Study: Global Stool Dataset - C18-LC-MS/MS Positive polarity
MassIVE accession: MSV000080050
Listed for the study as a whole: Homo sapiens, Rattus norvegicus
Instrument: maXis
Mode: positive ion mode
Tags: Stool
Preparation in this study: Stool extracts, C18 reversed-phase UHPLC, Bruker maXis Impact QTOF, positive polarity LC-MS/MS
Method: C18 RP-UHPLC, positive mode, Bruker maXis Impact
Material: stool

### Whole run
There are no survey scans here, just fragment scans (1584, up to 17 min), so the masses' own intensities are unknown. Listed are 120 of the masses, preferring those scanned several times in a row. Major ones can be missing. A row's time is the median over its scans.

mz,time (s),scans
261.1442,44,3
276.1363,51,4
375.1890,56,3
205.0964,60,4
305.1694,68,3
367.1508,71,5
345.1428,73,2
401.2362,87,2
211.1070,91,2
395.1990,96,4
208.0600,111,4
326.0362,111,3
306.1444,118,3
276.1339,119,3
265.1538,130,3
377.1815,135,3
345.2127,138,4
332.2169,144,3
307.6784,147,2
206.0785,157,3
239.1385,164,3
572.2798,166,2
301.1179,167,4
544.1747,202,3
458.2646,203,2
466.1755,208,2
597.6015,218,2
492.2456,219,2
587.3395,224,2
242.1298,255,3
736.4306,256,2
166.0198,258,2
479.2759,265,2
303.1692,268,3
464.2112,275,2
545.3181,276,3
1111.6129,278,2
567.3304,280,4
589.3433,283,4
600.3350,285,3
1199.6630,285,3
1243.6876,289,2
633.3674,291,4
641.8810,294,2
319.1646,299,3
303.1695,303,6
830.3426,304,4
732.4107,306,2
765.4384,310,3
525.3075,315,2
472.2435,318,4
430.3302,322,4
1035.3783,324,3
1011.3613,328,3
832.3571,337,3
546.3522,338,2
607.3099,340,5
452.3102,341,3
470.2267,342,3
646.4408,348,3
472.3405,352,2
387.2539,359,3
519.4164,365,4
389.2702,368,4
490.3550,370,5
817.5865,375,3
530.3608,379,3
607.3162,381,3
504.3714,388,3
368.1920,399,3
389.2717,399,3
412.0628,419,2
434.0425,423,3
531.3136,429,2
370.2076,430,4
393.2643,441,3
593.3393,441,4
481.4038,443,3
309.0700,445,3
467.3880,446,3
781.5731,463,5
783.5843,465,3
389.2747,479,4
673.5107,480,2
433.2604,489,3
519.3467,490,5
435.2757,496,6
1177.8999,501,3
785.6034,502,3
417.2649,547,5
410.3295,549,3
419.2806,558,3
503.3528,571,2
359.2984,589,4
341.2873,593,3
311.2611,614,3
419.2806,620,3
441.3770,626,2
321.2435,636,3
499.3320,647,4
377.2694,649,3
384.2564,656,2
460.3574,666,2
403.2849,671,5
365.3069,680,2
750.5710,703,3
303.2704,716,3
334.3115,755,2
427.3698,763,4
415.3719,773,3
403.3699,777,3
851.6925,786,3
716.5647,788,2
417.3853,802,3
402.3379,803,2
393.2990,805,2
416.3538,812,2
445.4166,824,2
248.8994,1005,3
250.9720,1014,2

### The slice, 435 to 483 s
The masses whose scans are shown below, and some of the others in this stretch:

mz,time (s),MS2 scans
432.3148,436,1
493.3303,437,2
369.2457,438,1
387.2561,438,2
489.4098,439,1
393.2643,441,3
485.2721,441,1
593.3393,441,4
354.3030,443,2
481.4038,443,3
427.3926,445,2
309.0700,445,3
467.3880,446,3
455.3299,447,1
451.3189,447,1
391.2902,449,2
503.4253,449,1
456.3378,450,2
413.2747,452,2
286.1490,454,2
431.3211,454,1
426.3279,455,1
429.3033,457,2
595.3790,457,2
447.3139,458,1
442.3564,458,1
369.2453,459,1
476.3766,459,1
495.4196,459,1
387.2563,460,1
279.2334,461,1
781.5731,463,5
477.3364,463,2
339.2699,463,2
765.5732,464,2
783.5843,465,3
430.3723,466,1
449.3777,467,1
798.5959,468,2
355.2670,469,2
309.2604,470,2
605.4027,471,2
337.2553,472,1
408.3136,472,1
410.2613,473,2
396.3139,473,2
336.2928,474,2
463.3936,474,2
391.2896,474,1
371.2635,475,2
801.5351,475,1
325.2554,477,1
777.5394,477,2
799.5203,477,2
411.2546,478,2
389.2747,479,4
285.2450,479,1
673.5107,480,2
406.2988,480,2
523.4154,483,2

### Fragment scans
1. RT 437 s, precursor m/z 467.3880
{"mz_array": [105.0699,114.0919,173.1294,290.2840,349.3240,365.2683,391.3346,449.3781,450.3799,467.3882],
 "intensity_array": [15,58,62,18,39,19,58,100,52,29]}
Ion C27H51N2O4+; neutral C27H50N2O4, RDBE 4; structure open.
Assigned peaks: m/z 467.3882 C27H51N2O4+ precursor | m/z 449.3781 C27H49N2O3+ (H2O lost) | m/z 391.3346 C24H43N2O2+ (C3H8O2 lost) | m/z 365.2683 C22H37O4+ | m/z 349.3240 C22H41N2O+ | m/z 290.2840 C20H36N+ | m/z 173.1294 C8H17N2O2+ | m/z 114.0919 C6H12NO+ | m/z 105.0699 C8H9+

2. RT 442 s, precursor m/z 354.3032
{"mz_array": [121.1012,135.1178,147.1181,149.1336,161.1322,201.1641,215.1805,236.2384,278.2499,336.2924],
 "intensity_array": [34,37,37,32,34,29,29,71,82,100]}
Composition C21H40NO3+; not identified further.
Assigned peaks: m/z 336.2924 C21H38NO2+ (H2O lost) | m/z 278.2499 C18H32NO+ (C3H8O2 lost) | m/z 236.2384 C16H30N+ | m/z 161.1322 C12H17+ | m/z 149.1336 C11H17+ | m/z 147.1181 C11H15+ | m/z 135.1178 C10H15+ | m/z 121.1012 C9H13+

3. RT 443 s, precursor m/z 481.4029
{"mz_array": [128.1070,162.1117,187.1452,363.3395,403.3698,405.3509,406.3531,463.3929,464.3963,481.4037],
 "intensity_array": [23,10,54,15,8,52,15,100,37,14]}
Likely formula C28H52N2O4 ([M+H]+, ion C28H53N2O4+).
Assigned peaks: m/z 481.4037 C28H53N2O4+ precursor | m/z 463.3929 C28H51N2O3+ (H2O lost) | m/z 405.3509 C25H45N2O2+ (C3H8O2 lost) | m/z 403.3698 C26H47N2O+ (C2H6O3 lost) | m/z 363.3395 C23H43N2O+ | m/z 187.1452 C9H19N2O2+ | m/z 162.1117 C7H16NO3+ | m/z 128.1070 C7H14NO+

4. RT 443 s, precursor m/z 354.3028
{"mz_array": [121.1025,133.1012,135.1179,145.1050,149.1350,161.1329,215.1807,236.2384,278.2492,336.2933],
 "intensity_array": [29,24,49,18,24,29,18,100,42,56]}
Composition C21H40NO3+; not identified further.
Assigned peaks: m/z 336.2933 C21H38NO2+ (H2O lost) | m/z 278.2492 C18H32NO+ (C3H8O2 lost) | m/z 236.2384 C16H30N+ | m/z 161.1329 C12H17+ | m/z 135.1179 C10H15+ | m/z 133.1012 C10H13+ | m/z 121.1025 C9H13+

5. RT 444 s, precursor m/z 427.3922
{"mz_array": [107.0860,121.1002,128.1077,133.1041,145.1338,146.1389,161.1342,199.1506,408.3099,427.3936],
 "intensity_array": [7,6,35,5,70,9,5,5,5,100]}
Formula candidates: C25H51N2O3+ 0.56. The first would be C25H50N2O3 as [M+H]+. Assuming C25H51N2O3+: assigned product ions: 199.1506 C15H19+, 161.1342 C12H17+, 145.1338 C7H17N2O+, 128.1077 C7H14NO+, 121.1002 C9H13+, 107.0860 C8H11+.

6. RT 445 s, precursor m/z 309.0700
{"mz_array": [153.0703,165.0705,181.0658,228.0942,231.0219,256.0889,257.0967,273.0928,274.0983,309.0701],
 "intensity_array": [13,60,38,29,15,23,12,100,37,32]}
Precursor loses HCl to 273.0928, C6H6 to 231.0219. Formula candidates: C19H14ClO2+ 0.37.

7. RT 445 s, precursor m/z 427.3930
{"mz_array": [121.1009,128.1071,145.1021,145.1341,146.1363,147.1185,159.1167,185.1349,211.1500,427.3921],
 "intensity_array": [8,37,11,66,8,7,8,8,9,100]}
Formula candidates: C25H51N2O3+ 0.60. The first would be C25H50N2O3 as [M+H]+. Assuming C25H51N2O3+: fragments: 211.1500 C16H19+, 185.1349 C14H17+, 159.1167 C12H15+, 147.1185 C11H15+, 145.1341 C7H17N2O+, 145.1021 C11H13+, 128.1071 C7H14NO+, 121.1009 C9H13+.

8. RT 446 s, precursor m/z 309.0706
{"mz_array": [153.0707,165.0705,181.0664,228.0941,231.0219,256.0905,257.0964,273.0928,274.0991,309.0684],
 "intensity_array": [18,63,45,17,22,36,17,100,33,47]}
Precursor loses HCl to 273.0928, C6H6 to 231.0219. Formula candidates: C16H15ClFO3+ 0.31; C19H14ClO2+ 0.10.

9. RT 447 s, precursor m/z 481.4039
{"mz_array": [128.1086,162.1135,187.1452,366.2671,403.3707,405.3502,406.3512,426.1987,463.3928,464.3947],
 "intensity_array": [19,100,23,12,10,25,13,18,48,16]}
Likely formula C28H52N2O4 ([M+H]+, ion C28H53N2O4+). This scan alone may not settle the call.
Assigned peaks: m/z 463.3928 C28H51N2O3+ (H2O lost) | m/z 405.3502 C25H45N2O2+ (C3H8O2 lost) | m/z 403.3707 C26H47N2O+ (C2H6O3 lost) | m/z 366.2671 C21H36NO4+ | m/z 187.1452 C9H19N2O2+ | m/z 162.1135 C7H16NO3+ | m/z 128.1086 C7H14NO+

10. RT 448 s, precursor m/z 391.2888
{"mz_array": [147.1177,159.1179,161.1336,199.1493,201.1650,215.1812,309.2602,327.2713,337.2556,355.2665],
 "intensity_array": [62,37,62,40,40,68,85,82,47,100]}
Likely formula C24H38O4 ([M+H]+, ion C24H39O4+).
Assigned peaks: m/z 355.2665 C24H35O2+ (2 H2O lost) | m/z 337.2556 C24H33O+ (3 H2O lost) | m/z 327.2713 C23H35O+ (CH2O2 + H2O lost) | m/z 309.2602 C23H33+ | m/z 215.1812 C16H23+ | m/z 201.1650 C15H21+ | m/z 199.1493 C15H19+ | m/z 161.1336 C12H17+ | m/z 159.1179 C12H15+ | m/z 147.1177 C11H15+

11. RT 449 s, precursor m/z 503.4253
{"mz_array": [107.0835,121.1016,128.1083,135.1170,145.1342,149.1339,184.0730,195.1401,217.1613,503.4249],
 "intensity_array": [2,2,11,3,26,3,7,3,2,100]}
Likely formula C31H54N2O3 ([M+H]+, ion C31H55N2O3+).
Assigned peaks: m/z 503.4249 C31H55N2O3+ precursor | m/z 217.1613 C15H21O+ | m/z 195.1401 C12H19O2+ | m/z 149.1339 C11H17+ | m/z 145.1342 C7H17N2O+ | m/z 135.1170 C10H15+ | m/z 128.1083 C7H14NO+ | m/z 121.1016 C9H13+

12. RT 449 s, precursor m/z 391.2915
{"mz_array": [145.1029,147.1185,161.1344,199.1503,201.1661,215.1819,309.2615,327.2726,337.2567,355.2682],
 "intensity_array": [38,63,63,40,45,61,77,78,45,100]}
Precursor loses 2 H2O to 355.2682, 3 H2O to 337.2567, CH2O2 + H2O to 327.2726. By mass alone: 147.1185 C11H15+. Formula candidates: C21H43O4S+ 0.31.

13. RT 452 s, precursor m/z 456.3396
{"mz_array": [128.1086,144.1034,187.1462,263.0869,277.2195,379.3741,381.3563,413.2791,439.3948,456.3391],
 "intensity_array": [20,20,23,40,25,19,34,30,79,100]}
By mass alone: 144.1034 C7H14NO2+, 128.1086 C7H14NO+.

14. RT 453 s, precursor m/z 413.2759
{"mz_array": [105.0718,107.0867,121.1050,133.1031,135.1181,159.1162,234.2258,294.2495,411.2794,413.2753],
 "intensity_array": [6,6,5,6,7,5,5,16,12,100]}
Elutes with scan 10, and the two masses fit one molecule, C24H38O4, as [M+H]+ there and [M+Na]+ here. Without that clue: By mass alone: 135.1181 C10H15+, 107.0867 C8H11+.

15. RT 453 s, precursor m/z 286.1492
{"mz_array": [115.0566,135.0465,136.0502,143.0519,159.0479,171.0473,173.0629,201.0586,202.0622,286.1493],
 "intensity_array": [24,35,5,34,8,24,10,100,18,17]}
Formula candidates: C14H24NO3S+ 0.66. The first would be C14H23NO3S as [M+H]+. Assuming C14H24NO3S+: assigned ions: 201.0586 C9H13O3S+, 173.0629 C8H13O2S+, 171.0473 C8H11O2S+, 159.0479 C7H11O2S+, 143.0519 C7H11OS+, 135.0465 C5H11O2S+, 115.0566 C6H11S+.

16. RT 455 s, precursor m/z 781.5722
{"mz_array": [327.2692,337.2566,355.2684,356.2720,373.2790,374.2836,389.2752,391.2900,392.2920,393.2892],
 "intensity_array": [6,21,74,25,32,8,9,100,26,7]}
Composition C48H77O8+; not identified further. Some main peaks are unassigned, so the spectrum may be mixed.

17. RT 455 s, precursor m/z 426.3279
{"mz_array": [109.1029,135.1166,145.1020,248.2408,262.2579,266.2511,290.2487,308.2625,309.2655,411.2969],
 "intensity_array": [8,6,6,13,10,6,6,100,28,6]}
By mass alone: 145.1020 C11H13+, 109.1029 C8H13+.

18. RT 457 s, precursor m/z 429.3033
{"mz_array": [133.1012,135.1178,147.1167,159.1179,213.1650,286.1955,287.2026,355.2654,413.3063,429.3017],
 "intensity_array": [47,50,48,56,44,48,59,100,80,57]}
Composition C27H41O4+; not identified further.
Assigned peaks: m/z 429.3017 C27H41O4+ precursor | m/z 355.2654 C24H35O2+ (C3H6O2 lost) | m/z 287.2026 C19H27O2+ | m/z 213.1650 C16H21+ | m/z 159.1179 C12H15+ | m/z 147.1167 C11H15+ | m/z 135.1178 C10H15+ | m/z 133.1012 C10H13+

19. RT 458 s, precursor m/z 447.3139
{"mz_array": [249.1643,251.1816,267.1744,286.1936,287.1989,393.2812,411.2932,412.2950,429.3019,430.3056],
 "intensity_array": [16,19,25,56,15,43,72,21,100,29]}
Composition C27H43O5+; not identified further. Class: Steroids and steroid derivatives.
Assigned peaks: m/z 429.3019 C27H41O4+ (H2O lost) | m/z 411.2932 C27H39O3+ (2 H2O lost) | m/z 393.2812 C27H37O2+ (3 H2O lost)

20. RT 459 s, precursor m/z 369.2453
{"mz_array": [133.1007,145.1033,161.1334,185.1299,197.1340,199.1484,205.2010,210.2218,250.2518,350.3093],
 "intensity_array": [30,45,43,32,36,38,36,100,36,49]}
Ion formula probably C24H33O3+. Some main peaks are unassigned, so the spectrum may be mixed.

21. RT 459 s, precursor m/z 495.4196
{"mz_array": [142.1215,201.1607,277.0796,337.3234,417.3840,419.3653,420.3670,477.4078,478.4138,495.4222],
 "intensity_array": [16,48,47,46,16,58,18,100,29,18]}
C29H55N2O4+ fits the precursor's mass; [M+H]+ of C29H54N2O4. Structure not assigned.
Assigned peaks: m/z 495.4222 C29H55N2O4+ precursor | m/z 477.4078 C29H53N2O3+ (H2O lost) | m/z 419.3653 C26H47N2O2+ (C3H8O2 lost) | m/z 417.3840 C27H49N2O+ (C2H6O3 lost) | m/z 337.3234 C21H41N2O+ | m/z 201.1607 C10H21N2O2+

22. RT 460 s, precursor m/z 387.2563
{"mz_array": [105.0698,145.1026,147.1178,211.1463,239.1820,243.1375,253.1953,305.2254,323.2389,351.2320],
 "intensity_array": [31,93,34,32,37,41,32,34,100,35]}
Composition C24H35O4+; not identified further. Class: Steroids and steroid derivatives.
Assigned peaks: m/z 351.2320 C24H31O2+ (2 H2O lost) | m/z 323.2389 C23H31O+ (CH2O2 + H2O lost) | m/z 305.2254 C23H29+ | m/z 253.1953 C19H25+ | m/z 243.1375 C16H19O2+ | m/z 239.1820 C18H23+ | m/z 147.1178 C11H15+ | m/z 145.1026 C11H13+ | m/z 105.0698 C8H9+

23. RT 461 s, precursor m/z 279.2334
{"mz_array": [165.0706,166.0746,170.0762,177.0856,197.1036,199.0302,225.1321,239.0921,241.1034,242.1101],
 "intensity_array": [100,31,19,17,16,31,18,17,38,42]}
No annotation.

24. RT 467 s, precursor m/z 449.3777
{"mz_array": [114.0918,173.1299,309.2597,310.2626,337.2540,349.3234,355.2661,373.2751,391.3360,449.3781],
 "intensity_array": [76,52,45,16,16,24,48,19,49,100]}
Formula candidates: C27H49N2O3+ 0.38.

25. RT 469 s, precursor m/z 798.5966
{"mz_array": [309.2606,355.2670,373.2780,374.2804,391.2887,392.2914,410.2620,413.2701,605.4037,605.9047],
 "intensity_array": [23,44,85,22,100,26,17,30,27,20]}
Ion formula probably C48H80NO8+. This ion alone may not settle the call.
Assigned peaks: m/z 605.4037 C35H57O8+ | m/z 413.2701 C26H37O4+ | m/z 355.2670 C24H35O2+ | m/z 309.2606 C23H33+

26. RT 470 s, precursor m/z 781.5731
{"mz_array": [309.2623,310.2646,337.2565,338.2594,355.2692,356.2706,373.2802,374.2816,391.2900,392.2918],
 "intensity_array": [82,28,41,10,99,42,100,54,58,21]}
Composition C48H77O8+; not identified further. Some main peaks are unassigned, so the spectrum may be mixed.

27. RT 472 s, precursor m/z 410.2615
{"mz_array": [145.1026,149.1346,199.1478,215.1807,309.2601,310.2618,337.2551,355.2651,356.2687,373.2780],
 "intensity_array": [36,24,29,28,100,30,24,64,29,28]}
By mass alone: 149.1346 C11H17+, 145.1026 C11H13+.

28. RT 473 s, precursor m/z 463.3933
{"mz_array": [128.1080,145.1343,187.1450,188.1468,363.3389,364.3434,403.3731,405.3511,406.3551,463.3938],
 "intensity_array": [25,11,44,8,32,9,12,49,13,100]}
Composition C28H51N2O3+; not identified further.
Assigned peaks: m/z 463.3938 C28H51N2O3+ precursor | m/z 405.3511 C25H45N2O2+ (C3H6O lost) | m/z 403.3731 C26H47N2O+ (C2H4O2 lost) | m/z 363.3389 C23H43N2O+ | m/z 187.1450 C9H19N2O2+ | m/z 145.1343 C7H17N2O+ | m/z 128.1080 C7H14NO+

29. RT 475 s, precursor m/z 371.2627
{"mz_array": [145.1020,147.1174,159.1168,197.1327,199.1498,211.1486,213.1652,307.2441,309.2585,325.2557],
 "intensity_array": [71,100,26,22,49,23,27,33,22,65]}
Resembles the [M+H-H2O]+ spectrum of 3-alpha-7-beta-12-keto (CC(CCC(=O)O)C1CCC2C3C(O)CC4CC(O)CCC4(C)C3CC(=O)C12C, m/z 389.2686); the precursor differs by -H2O. Ion formula C24H35O3+. The scaffold is a hypothesis.
Assigned peaks: m/z 325.2557 C23H33O+ (CH2O2 lost) | m/z 307.2441 C23H31+ (CH2O2 + H2O lost) | m/z 213.1652 C16H21+ | m/z 211.1486 C16H19+ | m/z 199.1498 C15H19+ | m/z 197.1327 C15H17+ | m/z 159.1168 C12H15+ | m/z 147.1174 C11H15+ | m/z 145.1020 C11H13+

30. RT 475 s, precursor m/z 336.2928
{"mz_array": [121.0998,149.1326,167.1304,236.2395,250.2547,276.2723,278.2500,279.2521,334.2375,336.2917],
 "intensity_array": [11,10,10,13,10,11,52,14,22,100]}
Ion formula probably C21H38NO2+.
Structure candidates, most likely first: CC=C1CCC2C(CN)C(C3(C)CCC(O)CC3CO)CCC12C as [M+H]+: 5% | 3alpha-hydroxy-5alpha-pregnan-20-one, CC(=O)C1CCC2C3CCC4CC(O)CCC4(C)C3CCC12C as [M+NH4]+: 4% | CC=C1CCC2C(O)C(C3(C)CCC(O)CC3CCN)CCC12C as [M+H]+: 4% | not listed: 87%
Assigned peaks: m/z 336.2917 C21H38NO2+ precursor | m/z 278.2500 C18H32NO+ (C3H6O lost) | m/z 250.2547 C17H32N+ (C4H6O2 lost) | m/z 236.2395 C16H30N+ | m/z 149.1326 C11H17+

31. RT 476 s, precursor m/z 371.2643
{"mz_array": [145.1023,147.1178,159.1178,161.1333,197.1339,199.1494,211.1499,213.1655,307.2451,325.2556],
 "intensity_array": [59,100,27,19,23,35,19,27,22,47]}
Ion formula probably C24H35O3+. This scan alone may not settle the call.
Assigned peaks: m/z 325.2556 C23H33O+ (CH2O2 lost) | m/z 307.2451 C23H31+ (CH2O2 + H2O lost) | m/z 213.1655 C16H21+ | m/z 211.1499 C16H19+ | m/z 199.1494 C15H19+ | m/z 197.1339 C15H17+ | m/z 161.1333 C12H17+ | m/z 159.1178 C12H15+ | m/z 147.1178 C11H15+ | m/z 145.1023 C11H13+

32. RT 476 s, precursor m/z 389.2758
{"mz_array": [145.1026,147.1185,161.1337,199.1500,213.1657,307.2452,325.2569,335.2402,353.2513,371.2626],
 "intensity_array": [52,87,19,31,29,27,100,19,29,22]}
Tentatively 3,12-Diketocholanic acid, CC(CCC(=O)O)C1CCC2C3CCC4CC(=O)CCC4(C)C3CC(=O)C12C (C24H36O4, [M+H]+).
Structure candidates for C24H36O4 [M+H]+, most likely first: 3,12-Diketocholanic acid, CC(CCC(=O)O)C1CCC2C3CCC4CC(=O)CCC4(C)C3CC(=O)C12C: 69% | 7,12-Dioxo-5beta-cholan-24-oic acid, CC(CCC(=O)O)C1CCC2C3C(=O)CC4CCCCC4(C)C3CC(=O)C12C: 3% | not listed: 28%
Assigned peaks: m/z 371.2626 C24H35O3+ (H2O lost) | m/z 353.2513 C24H33O2+ (2 H2O lost) | m/z 335.2402 C24H31O+ (3 H2O lost) | m/z 325.2569 C23H33O+ (CH2O2 + H2O lost) | m/z 307.2452 C23H31+ | m/z 213.1657 C16H21+ | m/z 199.1500 C15H19+ | m/z 161.1337 C12H17+ | m/z 147.1185 C11H15+ | m/z 145.1026 C11H13+

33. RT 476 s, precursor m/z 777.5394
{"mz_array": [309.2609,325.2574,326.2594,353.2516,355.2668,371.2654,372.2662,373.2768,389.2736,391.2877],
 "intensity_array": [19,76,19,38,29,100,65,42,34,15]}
Elutes with scan 32, and the two masses fit one molecule, C24H36O4, as [M+H]+ there and [2M+H]+ here. The ion is then C48H73O8+.
Assigned peaks: m/z 391.2877 C24H39O4+ | m/z 389.2736 C24H37O4+ | m/z 373.2768 C24H37O3+ | m/z 355.2668 C24H35O2+ | m/z 309.2609 C23H33+

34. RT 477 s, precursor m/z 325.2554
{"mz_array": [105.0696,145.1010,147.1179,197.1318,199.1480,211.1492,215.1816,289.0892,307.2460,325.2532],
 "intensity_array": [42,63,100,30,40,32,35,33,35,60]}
Ion formula probably C23H33O+.
Assigned peaks: m/z 325.2532 C23H33O+ precursor | m/z 307.2460 C23H31+ (H2O lost) | m/z 215.1816 C16H23+ | m/z 211.1492 C16H19+ | m/z 199.1480 C15H19+ | m/z 197.1318 C15H17+ | m/z 147.1179 C11H15+ | m/z 145.1010 C11H13+ | m/z 105.0696 C8H9+

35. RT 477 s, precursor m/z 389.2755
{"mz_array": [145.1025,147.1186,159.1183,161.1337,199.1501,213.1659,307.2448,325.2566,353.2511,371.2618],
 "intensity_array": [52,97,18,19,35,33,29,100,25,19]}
Tentatively 3,12-Diketocholanic acid, CC(CCC(=O)O)C1CCC2C3CCC4CC(=O)CCC4(C)C3CC(=O)C12C (C24H36O4, [M+H]+). Class: Steroids and steroid derivatives.
Structure candidates for C24H36O4 [M+H]+, most likely first: 3,12-Diketocholanic acid, CC(CCC(=O)O)C1CCC2C3CCC4CC(=O)CCC4(C)C3CC(=O)C12C: 69% | 7,12-Dioxo-5beta-cholan-24-oic acid, CC(CCC(=O)O)C1CCC2C3C(=O)CC4CCCCC4(C)C3CC(=O)C12C: 3% | not listed: 28%
Assigned peaks: m/z 371.2618 C24H35O3+ (H2O lost) | m/z 353.2511 C24H33O2+ (2 H2O lost) | m/z 325.2566 C23H33O+ (CH2O2 + H2O lost) | m/z 307.2448 C23H31+ | m/z 213.1659 C16H21+ | m/z 199.1501 C15H19+ | m/z 161.1337 C12H17+ | m/z 159.1183 C12H15+ | m/z 147.1186 C11H15+ | m/z 145.1025 C11H13+

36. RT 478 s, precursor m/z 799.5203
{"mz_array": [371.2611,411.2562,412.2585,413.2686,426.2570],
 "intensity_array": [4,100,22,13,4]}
Appears at about the same time as scan 32, and together they fit one molecule, C24H36O4, as [M+H]+ there and [2M+Na]+ here. So this ion is probably C48H72NaO8+.
Assigned peaks: m/z 411.2562 C26H35O4+

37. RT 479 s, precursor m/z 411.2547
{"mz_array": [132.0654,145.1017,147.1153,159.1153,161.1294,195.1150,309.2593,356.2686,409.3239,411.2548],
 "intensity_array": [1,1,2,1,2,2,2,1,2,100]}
Appears at about the same time as scan 32, and the two masses fit one molecule, C24H36O4, as [M+H]+ there and [M+Na]+ here. That would make the ion C24H36NaO4+.
Assigned peaks: m/z 411.2548 C24H36NaO4+ precursor | m/z 145.1017 C11H13+

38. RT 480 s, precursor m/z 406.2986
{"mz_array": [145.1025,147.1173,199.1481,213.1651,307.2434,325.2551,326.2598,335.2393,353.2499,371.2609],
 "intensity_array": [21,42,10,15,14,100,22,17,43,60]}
Elutes with scan 32, and the two masses fit one molecule, C24H36O4, as [M+H]+ there and [M+NH4]+ here. That would make the ion C24H40NO4+.
Structure candidates for C24H36O4 [M+NH4]+, most likely first: 3,12-Diketocholanic acid, CC(CCC(=O)O)C1CCC2C3CCC4CC(=O)CCC4(C)C3CC(=O)C12C: 45% | 3,7-Diketocholanic acid, CC(CCC(=O)O)C1CCC2C3C(=O)CC4CC(=O)CCC4(C)C3CCC12C: 7% | not listed: 48%
Assigned peaks: m/z 371.2609 C24H35O3+ (H2O + NH3 lost) | m/z 353.2499 C24H33O2+ (2 H2O + NH3 lost) | m/z 335.2393 C24H31O+ | m/z 325.2551 C23H33O+ | m/z 307.2434 C23H31+ | m/z 213.1651 C16H21+ | m/z 199.1481 C15H19+ | m/z 147.1173 C11H15+ | m/z 145.1025 C11H13+

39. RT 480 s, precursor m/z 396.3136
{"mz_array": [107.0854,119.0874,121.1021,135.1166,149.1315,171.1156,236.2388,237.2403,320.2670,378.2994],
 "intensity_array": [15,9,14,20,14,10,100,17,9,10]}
Ion formula probably C23H42NO4+.
Assigned peaks: m/z 378.2994 C23H40NO3+ (H2O lost) | m/z 236.2388 C16H30N+ | m/z 135.1166 C10H15+ | m/z 121.1021 C9H13+ | m/z 119.0874 C9H11+ | m/z 107.0854 C8H11+

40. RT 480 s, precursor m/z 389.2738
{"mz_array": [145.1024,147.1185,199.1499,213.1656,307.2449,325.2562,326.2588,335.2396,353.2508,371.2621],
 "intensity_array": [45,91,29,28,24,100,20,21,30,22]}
Tentatively 3,12-Diketocholanic acid, CC(CCC(=O)O)C1CCC2C3CCC4CC(=O)CCC4(C)C3CC(=O)C12C (C24H36O4, [M+H]+). Class: Steroids and steroid derivatives.
Structure candidates for C24H36O4 [M+H]+, most likely first: 3,12-Diketocholanic acid, CC(CCC(=O)O)C1CCC2C3CCC4CC(=O)CCC4(C)C3CC(=O)C12C: 69% | 7,12-Dioxo-5beta-cholan-24-oic acid, CC(CCC(=O)O)C1CCC2C3C(=O)CC4CCCCC4(C)C3CC(=O)C12C: 3% | not listed: 28%
Assigned peaks: m/z 371.2621 C24H35O3+ (H2O lost) | m/z 353.2508 C24H33O2+ (2 H2O lost) | m/z 335.2396 C24H31O+ (3 H2O lost) | m/z 325.2562 C23H33O+ (CH2O2 + H2O lost) | m/z 307.2449 C23H31+ | m/z 213.1656 C16H21+ | m/z 199.1499 C15H19+ | m/z 147.1185 C11H15+ | m/z 145.1024 C11H13+

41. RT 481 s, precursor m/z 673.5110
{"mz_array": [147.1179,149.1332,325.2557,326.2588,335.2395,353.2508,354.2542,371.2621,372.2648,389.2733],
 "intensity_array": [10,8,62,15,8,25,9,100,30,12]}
By mass alone: 149.1332 C11H17+, 147.1179 C11H15+. Formula candidates: C41H69O7+ 0.19.

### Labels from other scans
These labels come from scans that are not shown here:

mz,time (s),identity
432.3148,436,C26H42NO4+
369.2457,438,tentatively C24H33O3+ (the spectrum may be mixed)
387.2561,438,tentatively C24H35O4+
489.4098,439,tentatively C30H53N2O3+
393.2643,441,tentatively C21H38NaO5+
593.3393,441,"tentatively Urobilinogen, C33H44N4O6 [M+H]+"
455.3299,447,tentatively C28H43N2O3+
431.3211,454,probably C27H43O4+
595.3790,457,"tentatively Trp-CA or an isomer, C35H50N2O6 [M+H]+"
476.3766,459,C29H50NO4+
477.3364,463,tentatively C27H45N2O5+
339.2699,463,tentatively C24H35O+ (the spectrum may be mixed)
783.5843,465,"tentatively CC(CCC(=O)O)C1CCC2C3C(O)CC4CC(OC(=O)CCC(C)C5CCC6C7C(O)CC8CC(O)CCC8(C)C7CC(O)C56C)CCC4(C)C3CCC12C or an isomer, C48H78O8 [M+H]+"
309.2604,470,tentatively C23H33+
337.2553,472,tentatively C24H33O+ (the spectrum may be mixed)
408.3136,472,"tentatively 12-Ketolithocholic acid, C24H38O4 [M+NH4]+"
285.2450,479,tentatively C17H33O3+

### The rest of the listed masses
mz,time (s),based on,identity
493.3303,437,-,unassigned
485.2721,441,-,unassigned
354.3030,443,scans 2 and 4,C21H40NO3+
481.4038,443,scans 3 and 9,probably C28H52N2O4 [M+H]+
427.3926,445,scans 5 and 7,unassigned
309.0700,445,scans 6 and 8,unassigned
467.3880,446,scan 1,C27H51N2O4+
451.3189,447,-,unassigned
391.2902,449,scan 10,probably C24H38O4 [M+H]+
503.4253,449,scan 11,probably C31H54N2O3 [M+H]+
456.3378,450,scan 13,unassigned
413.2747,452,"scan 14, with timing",probably [M+Na]+ of the molecule that gives 391.2902 (C24H38O4)
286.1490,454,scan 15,unassigned
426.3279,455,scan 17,unassigned
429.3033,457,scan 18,C27H41O4+
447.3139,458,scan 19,C27H43O5+
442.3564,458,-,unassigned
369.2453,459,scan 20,tentatively C24H33O3+ (the spectrum may be mixed)
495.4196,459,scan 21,probably C29H54N2O4 [M+H]+
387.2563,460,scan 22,C24H35O4+
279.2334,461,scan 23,unassigned
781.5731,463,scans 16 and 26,probably C48H77O8+ (the spectrum may be mixed)
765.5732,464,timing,probably [M+H-H2O]+ of the molecule that gives 783.5843 (C48H78O8)
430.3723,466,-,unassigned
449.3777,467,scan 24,unassigned
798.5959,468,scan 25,tentatively C48H80NO8+
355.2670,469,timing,probably [M+H-2H2O]+ of the molecule that gives 408.3136 (tentatively 12-Ketolithocholic acid)
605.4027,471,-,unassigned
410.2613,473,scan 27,unassigned
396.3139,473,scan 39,tentatively C23H42NO4+
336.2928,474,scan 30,tentatively C21H38NO2+
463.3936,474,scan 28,C28H51N2O3+
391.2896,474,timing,probably [M+H]+ of the molecule that gives 408.3136 (tentatively 12-Ketolithocholic acid)
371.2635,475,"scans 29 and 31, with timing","probably [M+H-H2O]+ of the molecule that gives 389.2747 (tentatively 3,12-Diketocholanic acid)"
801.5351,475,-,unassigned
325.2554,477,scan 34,tentatively C23H33O+
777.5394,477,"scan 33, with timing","probably [2M+H]+ of the molecule that gives 389.2747 (tentatively 3,12-Diketocholanic acid)"
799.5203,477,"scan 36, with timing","probably [2M+Na]+ of the molecule that gives 389.2747 (tentatively 3,12-Diketocholanic acid)"
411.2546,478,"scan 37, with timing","probably [M+Na]+ of the molecule that gives 389.2747 (tentatively 3,12-Diketocholanic acid)"
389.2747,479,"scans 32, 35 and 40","tentatively 3,12-Diketocholanic acid, C24H36O4 [M+H]+"
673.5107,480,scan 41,unassigned
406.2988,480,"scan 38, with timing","probably [M+NH4]+ of the molecule that gives 389.2747 (tentatively 3,12-Diketocholanic acid)"
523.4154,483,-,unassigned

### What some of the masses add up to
- At 449 s, 2 masses probably come from one molecule, C24H38O4: 391.2902 [M+H]+ and 413.2747 [M+Na]+.
- At 465 s, 2 masses probably come from one molecule, tentatively CC(CCC(=O)O)C1CCC2C3C(O)CC4CC(OC(=O)CCC(C)C5CCC6C7C(O)CC8CC(O)CCC8(C)C7CC(O)C56C)CCC4(C)C3CCC12C or an isomer (C48H78O8): 783.5843 [M+H]+ and 765.5732 [M+H-H2O]+.
- At 472 s, 3 masses probably come from one molecule, tentatively 12-Ketolithocholic acid (C24H38O4): 408.3136 [M+NH4]+, 391.2896 [M+H]+ and 355.2670 [M+H-2H2O]+.
- At 479 s, 6 masses probably come from one molecule, tentatively 3,12-Diketocholanic acid (C24H36O4): 389.2747 [M+H]+, 411.2546 [M+Na]+, 406.2988 [M+NH4]+, 371.2635 [M+H-H2O]+, 777.5394 [2M+H]+ and 799.5203 [2M+Na]+.